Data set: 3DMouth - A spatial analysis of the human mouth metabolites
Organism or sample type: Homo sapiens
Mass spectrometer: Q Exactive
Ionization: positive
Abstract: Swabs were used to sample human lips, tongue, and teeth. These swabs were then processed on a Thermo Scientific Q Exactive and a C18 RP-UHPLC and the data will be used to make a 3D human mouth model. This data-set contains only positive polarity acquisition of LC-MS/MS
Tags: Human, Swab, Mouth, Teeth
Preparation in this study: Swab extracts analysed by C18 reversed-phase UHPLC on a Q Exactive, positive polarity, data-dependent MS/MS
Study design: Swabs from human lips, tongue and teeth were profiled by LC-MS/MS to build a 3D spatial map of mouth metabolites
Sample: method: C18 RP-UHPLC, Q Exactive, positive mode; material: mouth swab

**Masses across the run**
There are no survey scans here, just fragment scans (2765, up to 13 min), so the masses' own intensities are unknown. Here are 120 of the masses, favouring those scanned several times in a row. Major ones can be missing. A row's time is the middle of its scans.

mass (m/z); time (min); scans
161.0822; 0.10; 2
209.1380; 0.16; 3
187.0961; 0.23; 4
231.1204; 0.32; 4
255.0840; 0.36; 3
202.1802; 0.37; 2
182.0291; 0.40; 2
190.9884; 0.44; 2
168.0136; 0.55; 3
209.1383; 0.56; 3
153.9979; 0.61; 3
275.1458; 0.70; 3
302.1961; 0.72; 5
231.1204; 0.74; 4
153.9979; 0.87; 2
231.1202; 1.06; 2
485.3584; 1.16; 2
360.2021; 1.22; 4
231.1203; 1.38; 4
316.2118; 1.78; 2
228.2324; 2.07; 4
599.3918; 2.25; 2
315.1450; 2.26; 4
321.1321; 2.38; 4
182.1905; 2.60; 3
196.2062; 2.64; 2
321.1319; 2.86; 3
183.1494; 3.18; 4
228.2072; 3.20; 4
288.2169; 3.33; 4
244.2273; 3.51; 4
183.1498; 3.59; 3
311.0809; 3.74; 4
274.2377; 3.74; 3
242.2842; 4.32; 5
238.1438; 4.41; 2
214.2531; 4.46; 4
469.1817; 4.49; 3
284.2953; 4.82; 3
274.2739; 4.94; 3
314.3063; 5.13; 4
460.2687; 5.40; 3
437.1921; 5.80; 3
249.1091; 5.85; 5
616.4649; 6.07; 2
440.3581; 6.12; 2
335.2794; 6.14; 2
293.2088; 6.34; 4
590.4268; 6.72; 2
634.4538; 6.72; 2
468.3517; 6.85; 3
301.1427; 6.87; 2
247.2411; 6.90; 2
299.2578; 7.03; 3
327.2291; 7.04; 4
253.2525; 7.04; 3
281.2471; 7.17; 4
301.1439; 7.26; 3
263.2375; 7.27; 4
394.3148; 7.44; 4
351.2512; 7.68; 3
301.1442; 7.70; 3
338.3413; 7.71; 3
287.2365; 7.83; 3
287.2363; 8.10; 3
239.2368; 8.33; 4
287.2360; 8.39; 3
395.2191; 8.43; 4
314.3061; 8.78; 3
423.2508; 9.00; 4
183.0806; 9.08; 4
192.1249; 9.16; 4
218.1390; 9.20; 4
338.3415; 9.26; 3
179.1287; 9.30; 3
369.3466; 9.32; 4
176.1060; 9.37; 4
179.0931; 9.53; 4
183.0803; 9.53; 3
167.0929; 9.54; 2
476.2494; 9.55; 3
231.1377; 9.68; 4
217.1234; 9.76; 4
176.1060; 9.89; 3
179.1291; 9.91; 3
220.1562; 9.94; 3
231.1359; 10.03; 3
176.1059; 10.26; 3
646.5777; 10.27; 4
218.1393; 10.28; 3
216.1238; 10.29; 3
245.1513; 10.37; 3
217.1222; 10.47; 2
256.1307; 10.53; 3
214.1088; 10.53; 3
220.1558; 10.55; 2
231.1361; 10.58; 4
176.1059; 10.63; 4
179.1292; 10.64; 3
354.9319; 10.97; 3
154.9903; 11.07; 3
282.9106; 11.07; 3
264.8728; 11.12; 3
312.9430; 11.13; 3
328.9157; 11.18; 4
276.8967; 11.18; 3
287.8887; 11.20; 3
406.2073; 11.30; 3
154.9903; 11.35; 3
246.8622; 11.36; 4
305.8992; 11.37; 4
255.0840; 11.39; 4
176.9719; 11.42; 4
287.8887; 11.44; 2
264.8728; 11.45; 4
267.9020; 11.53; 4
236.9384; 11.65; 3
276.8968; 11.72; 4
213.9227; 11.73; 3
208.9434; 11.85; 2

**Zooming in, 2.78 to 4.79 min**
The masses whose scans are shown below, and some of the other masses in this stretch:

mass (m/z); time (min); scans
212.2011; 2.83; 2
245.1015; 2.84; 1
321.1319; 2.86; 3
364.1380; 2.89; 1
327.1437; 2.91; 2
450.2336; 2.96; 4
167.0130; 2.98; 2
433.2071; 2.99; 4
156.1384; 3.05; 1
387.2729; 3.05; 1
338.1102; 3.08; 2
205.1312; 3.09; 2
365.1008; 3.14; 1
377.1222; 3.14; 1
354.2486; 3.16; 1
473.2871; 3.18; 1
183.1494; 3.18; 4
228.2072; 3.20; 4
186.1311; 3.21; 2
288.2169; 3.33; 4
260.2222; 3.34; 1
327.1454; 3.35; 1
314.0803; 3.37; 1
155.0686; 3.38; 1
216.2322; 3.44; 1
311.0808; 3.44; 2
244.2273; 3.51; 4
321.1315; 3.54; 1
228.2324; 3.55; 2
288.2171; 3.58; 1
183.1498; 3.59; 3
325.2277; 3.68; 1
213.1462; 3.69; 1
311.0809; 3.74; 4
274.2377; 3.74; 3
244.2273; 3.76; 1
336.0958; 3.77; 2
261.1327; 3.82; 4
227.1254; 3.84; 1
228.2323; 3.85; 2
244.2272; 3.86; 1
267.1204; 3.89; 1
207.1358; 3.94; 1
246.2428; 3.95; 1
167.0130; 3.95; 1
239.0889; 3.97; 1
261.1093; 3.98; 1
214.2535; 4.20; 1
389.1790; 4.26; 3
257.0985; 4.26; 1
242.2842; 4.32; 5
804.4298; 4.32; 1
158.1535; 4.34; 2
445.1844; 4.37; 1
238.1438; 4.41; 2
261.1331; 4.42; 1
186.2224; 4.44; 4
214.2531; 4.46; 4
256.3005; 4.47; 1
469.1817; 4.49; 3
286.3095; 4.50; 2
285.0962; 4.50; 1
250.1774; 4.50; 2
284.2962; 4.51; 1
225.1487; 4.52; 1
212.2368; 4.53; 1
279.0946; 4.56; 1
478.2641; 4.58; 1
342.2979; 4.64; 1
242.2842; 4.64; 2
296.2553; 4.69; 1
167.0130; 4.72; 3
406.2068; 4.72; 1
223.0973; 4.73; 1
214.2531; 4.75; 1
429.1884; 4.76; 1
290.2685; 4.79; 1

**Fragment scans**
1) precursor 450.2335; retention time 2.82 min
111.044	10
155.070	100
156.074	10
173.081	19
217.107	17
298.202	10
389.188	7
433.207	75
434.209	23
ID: [M+NH4]+ of C20H32O10, probably 1,4,7,14,17,20-hexaoxacyclohexacosane-8,13,21,26-tetrone, O=C1CCCCC(=O)OCCOCCOC(=O)CCCCC(=O)OCCOCCO1. Class: Carboxylic acids and derivatives.
Structure candidates for C20H32O10 [M+NH4]+, most likely first: 1,4,7,14,17,20-hexaoxacyclohexacosane-8,13,21,26-tetrone, O=C1CCCCC(=O)OCCOCCOC(=O)CCCCC(=O)OCCOCCO1 (0.73) | not listed (0.27)
Assigned peaks: 433.207 C20H33O10+ (NH3 lost) | 298.202 C16H28NO4+ | 217.107 C10H17O5+ | 173.081 C8H13O4+ | 155.070 C8H11O3+ | 111.044 C6H7O2+

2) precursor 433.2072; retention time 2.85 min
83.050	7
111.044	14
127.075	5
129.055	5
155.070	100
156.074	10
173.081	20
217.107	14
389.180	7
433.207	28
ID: Tentatively 1,4,7,14,17,20-hexaoxacyclohexacosane-8,13,21,26-tetrone, O=C1CCCCC(=O)OCCOCCOC(=O)CCCCC(=O)OCCOCCO1 (C20H32O10, [M+H]+).
Structure candidates for C20H32O10 [M+H]+, most likely first: 1,4,7,14,17,20-hexaoxacyclohexacosane-8,13,21,26-tetrone, O=C1CCCCC(=O)OCCOCCOC(=O)CCCCC(=O)OCCOCCO1 (0.67) | not listed (0.33)
Assigned peaks: 433.207 precursor | 389.180 C18H29O9+ (C2H4O lost) | 217.107 C10H17O5+ | 173.081 C8H13O4+ | 155.070 C8H11O3+ | 129.055 C6H9O3+ | 127.075 C7H11O2+ | 111.044 C6H7O2+ | 83.050 C5H7O+

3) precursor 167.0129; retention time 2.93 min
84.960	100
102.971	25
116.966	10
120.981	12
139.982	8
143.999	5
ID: Likely inorganic or metal-containing ion.

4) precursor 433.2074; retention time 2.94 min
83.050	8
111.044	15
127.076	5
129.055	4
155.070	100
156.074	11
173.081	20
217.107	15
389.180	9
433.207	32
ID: Tentatively 1,4,7,14,17,20-hexaoxacyclohexacosane-8,13,21,26-tetrone, O=C1CCCCC(=O)OCCOCCOC(=O)CCCCC(=O)OCCOCCO1 (C20H32O10, [M+H]+).
Structure candidates for C20H32O10 [M+H]+, most likely first: 1,4,7,14,17,20-hexaoxacyclohexacosane-8,13,21,26-tetrone, O=C1CCCCC(=O)OCCOCCOC(=O)CCCCC(=O)OCCOCCO1 (0.67) | not listed (0.33)
Assigned peaks: 433.207 precursor | 389.180 C18H29O9+ (C2H4O lost) | 217.107 C10H17O5+ | 173.081 C8H13O4+ | 155.070 C8H11O3+ | 129.055 C6H9O3+ | 127.076 C7H11O2+ | 111.044 C6H7O2+ | 83.050 C5H7O+

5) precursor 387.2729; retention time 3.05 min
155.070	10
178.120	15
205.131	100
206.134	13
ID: Ion formula C20H36N4NaO2+; adduct and structure open.
Assigned peaks: 205.131 C10H18N2NaO+ | 178.120 C9H17NNaO+

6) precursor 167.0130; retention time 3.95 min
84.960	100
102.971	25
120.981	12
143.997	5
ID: Likely inorganic or metal-containing ion.

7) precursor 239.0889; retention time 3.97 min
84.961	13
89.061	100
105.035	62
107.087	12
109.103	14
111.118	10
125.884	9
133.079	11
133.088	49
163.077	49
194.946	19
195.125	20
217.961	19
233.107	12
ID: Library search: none. No formula scored well. Fragments with one fitting formula: 111.118 C8H15+, 109.103 C8H13+, 107.087 C8H11+, 89.061 C4H9O2+. Often a marker: 89.061 (polyethylene glycol unit); isomers are possible.

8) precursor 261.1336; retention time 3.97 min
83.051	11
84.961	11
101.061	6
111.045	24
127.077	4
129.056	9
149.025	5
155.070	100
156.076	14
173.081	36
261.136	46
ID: Likely magnesium adduct ion: MgC12H19N3O2+.

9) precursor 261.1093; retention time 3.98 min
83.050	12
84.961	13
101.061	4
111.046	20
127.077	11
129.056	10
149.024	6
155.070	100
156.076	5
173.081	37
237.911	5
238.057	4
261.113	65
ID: Best ion formula, uncertain: C15H17O4+.
Assigned peaks: 261.113 precursor | 173.081 C8H13O4+ (C7H4 lost) | 155.070 C8H11O3+ | 149.024 C8H5O3+ | 129.056 C6H9O3+ | 127.077 C7H11O2+ | 111.046 C6H7O2+ | 101.061 C5H9O2+ | 83.050 C5H7O+

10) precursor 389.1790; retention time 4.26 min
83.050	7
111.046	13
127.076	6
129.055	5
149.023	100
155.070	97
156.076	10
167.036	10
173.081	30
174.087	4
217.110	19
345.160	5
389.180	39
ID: Tentatively 1,4,7,14,17-pentaoxacyclotricosane-8,13,18,23-tetrone, O=C1CCCCC(=O)OCCOC(=O)CCCCC(=O)OCCOCCO1 (C18H28O9, [M+H]+).
Structure candidates for C18H28O9 [M+H]+, most likely first: 1,4,7,14,17-pentaoxacyclotricosane-8,13,18,23-tetrone, O=C1CCCCC(=O)OCCOC(=O)CCCCC(=O)OCCOCCO1 (0.65) | not listed (0.35)
Assigned peaks: 389.180 precursor | 173.081 C8H13O4+ | 167.036 C8H7O4+ | 155.070 C8H11O3+ | 149.023 C8H5O3+ | 129.055 C6H9O3+ | 127.076 C7H11O2+ | 111.046 C6H7O2+ | 83.050 C5H7O+

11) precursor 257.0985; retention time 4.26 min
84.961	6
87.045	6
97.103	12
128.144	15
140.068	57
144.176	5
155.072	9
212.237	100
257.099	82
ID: Best ion formula, uncertain: C10H18NaO6+. This ion alone may not settle the call. Much of the strong signal is not assigned to this ion.

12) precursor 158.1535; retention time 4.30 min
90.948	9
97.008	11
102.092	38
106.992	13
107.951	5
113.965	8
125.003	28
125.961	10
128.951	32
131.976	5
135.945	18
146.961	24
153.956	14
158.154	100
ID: Best ion formula, uncertain: C9H20NO+.

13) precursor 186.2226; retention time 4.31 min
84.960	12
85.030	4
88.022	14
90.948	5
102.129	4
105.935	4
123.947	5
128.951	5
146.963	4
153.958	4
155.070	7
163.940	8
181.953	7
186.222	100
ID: Best ion formula, uncertain: C12H28N+. Possibly formed in the source.

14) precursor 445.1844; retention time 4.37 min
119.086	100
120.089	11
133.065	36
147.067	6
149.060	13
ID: C24H29O8+; most likely C24H28O8 as [M+H]+. No structure assigned.
Assigned peaks: 149.060 C9H9O2+ | 147.067 C6H11O4+ | 133.065 C9H9O+ | 119.086 C9H11+

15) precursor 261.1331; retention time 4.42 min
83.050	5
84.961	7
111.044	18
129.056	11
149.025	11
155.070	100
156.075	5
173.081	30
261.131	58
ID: Likely magnesium adduct ion: MgC12H19N3O2+.

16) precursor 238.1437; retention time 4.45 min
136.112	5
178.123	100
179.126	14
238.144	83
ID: C13H20NO3+; most likely C13H19NO3 as [M+H]+. No structure assigned.
Assigned peaks: 238.144 precursor | 178.123 C11H16NO+ (C2H4O2 lost) | 136.112 C9H14N+

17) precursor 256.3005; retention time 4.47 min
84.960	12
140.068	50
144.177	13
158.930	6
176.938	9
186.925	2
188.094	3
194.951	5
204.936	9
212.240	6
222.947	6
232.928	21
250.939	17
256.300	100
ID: Best ion formula, uncertain: C17H38N+. This spectrum alone may not be enough to confirm it.

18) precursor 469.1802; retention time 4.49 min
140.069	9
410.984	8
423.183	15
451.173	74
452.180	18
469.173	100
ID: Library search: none. Ranked ion formulas (unconfirmed): C24H27FN4O3P+, score 0.11. Losses from the precursor: H2O to 451.173.

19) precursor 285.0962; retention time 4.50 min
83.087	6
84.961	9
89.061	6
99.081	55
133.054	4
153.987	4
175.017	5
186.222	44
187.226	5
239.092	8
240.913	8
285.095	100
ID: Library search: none. No formula scored well. Losses from the precursor: CH2O2 to 239.092. Fragments with one fitting formula: 89.061 C4H9O2+, 83.087 C6H11+.

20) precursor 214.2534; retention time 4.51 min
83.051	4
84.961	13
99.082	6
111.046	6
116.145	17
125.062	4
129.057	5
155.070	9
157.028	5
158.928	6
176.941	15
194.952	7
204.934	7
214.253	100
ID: Best ion formula, uncertain: C14H32N+. This scan alone may not settle the call.

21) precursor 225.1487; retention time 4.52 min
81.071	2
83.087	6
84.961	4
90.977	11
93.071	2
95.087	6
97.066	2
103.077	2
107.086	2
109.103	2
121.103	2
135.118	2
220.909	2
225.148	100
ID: Best ion formula, uncertain: C13H21O3+. This scan alone may not settle the call.
Assigned peaks: 225.148 precursor | 135.118 C10H15+ (C3H6O3 lost) | 121.103 C9H13+ | 109.103 C8H13+ | 107.086 C8H11+ | 103.077 C5H11O2+ | 97.066 C6H9O+ | 95.087 C7H11+ | 93.071 C7H9+ | 83.087 C6H11+ | 81.071 C6H9+

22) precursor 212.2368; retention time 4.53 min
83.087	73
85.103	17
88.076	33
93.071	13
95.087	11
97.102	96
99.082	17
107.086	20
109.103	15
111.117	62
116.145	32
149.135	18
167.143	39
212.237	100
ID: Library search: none. Ranked ion formulas (unconfirmed): C14H30N+, score 0.47. Fragments with one fitting formula: 111.117 C8H15+, 97.102 C7H13+, 85.103 C6H13+, 83.087 C6H11+.

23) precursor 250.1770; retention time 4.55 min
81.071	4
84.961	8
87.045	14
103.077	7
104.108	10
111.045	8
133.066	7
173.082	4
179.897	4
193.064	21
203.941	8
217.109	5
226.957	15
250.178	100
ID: Ion formula C13H25NNaO2+; adduct and structure open. This ion alone may not settle the call.

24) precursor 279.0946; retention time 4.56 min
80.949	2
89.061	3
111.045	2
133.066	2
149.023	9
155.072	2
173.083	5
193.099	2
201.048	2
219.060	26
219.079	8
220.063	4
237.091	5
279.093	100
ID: Best ion formula, uncertain: C18H16OP+.

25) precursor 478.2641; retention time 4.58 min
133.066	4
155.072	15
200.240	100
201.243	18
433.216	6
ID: Ion formula C22H40NO10+; adduct and structure open. This scan alone may not settle the call. Much of the strong signal is not assigned to this ion.

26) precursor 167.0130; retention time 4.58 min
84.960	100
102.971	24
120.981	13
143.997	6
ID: Likely inorganic or metal-containing ion.

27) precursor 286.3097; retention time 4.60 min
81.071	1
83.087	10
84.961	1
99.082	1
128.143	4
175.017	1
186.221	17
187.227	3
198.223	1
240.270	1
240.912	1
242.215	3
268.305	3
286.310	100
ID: Best ion formula, uncertain: C18H40NO+. This scan alone may not settle the call.
Assigned peaks: 286.310 precursor | 240.270 C16H34N+ (C2H6O lost) | 198.223 C13H28N+ (C5H12O lost) | 186.221 C12H28N+ | 128.143 C8H18N+ | 99.082 C6H11O+ | 83.087 C6H11+ | 81.071 C6H9+

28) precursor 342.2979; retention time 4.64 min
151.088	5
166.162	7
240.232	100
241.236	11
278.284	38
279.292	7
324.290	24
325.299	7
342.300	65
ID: Best ion formula, uncertain: C20H40NO3+. This scan alone may not settle the call.
Assigned peaks: 342.300 precursor | 324.290 C20H38NO2+ (H2O lost) | 278.284 C19H36N+ (CH2O2 + H2O lost) | 240.232 C15H30NO+

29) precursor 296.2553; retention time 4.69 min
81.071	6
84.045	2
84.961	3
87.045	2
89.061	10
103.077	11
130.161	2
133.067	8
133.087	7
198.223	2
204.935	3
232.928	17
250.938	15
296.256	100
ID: Best ion formula, uncertain: C16H35NNaO2+. This ion alone may not settle the call.

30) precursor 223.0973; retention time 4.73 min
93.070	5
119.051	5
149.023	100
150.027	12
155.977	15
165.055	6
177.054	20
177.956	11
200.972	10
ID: C12H14O4, seen as [M+H]+; assigned to Diethyl phthalate, CCOC(=O)c1ccccc1C(=O)OCC.
Structure candidates for C12H14O4 [M+H]+, most likely first: Diethyl phthalate, CCOC(=O)c1ccccc1C(=O)OCC (0.91) | not listed (0.09)
Assigned peaks: 177.054 C10H9O3+ (C2H6O lost) | 165.055 C9H9O3+ (C3H6O lost) | 149.023 C8H5O3+ (C4H10O lost) | 119.051 C8H7O+ | 93.070 C7H9+

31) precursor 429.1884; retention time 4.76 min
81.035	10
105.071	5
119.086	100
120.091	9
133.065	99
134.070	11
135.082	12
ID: Best ion formula, uncertain: C24H29O7+.
Assigned peaks: 135.082 C9H11O+ | 133.065 C9H9O+ | 119.086 C9H11+ | 105.071 C8H9+ | 81.035 C5H5O+

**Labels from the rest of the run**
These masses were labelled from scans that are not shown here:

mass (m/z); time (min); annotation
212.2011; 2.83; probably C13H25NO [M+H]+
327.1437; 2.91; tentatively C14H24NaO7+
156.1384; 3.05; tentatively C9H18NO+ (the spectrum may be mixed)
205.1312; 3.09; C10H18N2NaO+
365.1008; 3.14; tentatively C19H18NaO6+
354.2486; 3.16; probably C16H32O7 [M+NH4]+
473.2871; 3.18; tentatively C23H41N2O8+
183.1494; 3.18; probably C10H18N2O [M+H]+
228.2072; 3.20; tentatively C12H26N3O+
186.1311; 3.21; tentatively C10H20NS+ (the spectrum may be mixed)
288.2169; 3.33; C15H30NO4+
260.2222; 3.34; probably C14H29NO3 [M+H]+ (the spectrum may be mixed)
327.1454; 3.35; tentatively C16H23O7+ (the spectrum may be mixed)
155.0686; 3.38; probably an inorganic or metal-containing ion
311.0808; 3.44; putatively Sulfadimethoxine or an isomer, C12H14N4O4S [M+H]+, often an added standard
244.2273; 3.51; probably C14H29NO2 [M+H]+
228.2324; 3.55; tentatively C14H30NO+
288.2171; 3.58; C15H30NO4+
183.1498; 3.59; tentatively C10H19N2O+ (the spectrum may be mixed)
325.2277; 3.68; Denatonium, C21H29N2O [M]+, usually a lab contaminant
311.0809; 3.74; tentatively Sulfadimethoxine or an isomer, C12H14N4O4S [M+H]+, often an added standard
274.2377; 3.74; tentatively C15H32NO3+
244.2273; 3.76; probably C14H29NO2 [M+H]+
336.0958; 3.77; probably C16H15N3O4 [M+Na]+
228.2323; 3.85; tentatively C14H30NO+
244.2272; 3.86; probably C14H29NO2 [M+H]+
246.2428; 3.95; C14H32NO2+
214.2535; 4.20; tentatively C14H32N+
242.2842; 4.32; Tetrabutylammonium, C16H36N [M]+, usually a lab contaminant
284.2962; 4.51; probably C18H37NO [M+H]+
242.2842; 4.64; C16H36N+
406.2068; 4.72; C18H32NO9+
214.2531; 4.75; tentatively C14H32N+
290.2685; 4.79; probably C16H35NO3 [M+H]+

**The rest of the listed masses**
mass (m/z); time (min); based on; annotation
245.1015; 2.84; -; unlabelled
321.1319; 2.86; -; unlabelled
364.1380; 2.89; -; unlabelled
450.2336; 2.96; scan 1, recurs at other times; likely 1,4,7,14,17,20-hexaoxacyclohexacosane-8,13,21,26-tetrone, C20H32O10 [M+NH4]+, usually a lab contaminant (perhaps background, or a peak's tail)
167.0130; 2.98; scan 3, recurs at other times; probably an inorganic or metal-containing ion (perhaps background, or a peak's tail)
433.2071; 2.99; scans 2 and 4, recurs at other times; tentatively 1,4,7,14,17,20-hexaoxacyclohexacosane-8,13,21,26-tetrone, C20H32O10 [M+H]+, usually a lab contaminant (perhaps background, or a peak's tail)
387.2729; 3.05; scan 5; C20H36N4NaO2+
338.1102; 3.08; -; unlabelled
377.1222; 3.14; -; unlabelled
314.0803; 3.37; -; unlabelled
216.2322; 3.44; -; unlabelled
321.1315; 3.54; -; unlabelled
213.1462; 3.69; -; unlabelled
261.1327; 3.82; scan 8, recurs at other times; probably a magnesium adduct ion (perhaps background, or a peak's tail)
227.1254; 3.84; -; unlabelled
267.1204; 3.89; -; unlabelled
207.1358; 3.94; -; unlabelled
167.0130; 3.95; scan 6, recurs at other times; probably an inorganic or metal-containing ion (perhaps background, or a peak's tail)
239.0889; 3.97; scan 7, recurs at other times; unlabelled (perhaps background, or a peak's tail)
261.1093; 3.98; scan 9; tentatively C15H17O4+
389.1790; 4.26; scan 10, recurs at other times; tentatively 1,4,7,14,17-pentaoxacyclotricosane-8,13,18,23-tetrone, C18H28O9 [M+H]+, usually a lab contaminant (perhaps background, or a peak's tail)
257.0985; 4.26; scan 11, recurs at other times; tentatively C10H18NaO6+ (the spectrum may be mixed) (perhaps background, or a peak's tail)
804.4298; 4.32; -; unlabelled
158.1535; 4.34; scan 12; tentatively C9H20NO+
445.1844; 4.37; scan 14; probably C24H28O8 [M+H]+
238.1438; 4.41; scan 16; probably C13H19NO3 [M+H]+
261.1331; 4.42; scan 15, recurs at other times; probably a magnesium adduct ion (perhaps background, or a peak's tail)
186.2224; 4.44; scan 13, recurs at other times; tentatively C12H28N+ (perhaps background, or a peak's tail)
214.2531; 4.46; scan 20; tentatively C14H32N+
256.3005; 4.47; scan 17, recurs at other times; tentatively C17H38N+ (perhaps background, or a peak's tail)
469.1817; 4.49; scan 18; unlabelled
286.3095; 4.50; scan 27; tentatively C18H40NO+
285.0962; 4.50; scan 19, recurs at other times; unlabelled (perhaps background, or a peak's tail)
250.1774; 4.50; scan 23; probably C13H25NNaO2+
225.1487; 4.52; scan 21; tentatively C13H21O3+
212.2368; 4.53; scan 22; unlabelled
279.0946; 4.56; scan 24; tentatively C18H16OP+
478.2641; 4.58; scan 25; probably C22H40NO10+ (the spectrum may be mixed)
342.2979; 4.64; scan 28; tentatively C20H40NO3+
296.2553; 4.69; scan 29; tentatively C16H35NNaO2+
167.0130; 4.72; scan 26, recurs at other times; probably an inorganic or metal-containing ion (perhaps background, or a peak's tail)
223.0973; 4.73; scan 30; Diethyl phthalate, C12H14O4 [M+H]+, usually a lab contaminant
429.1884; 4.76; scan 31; tentatively C24H29O7+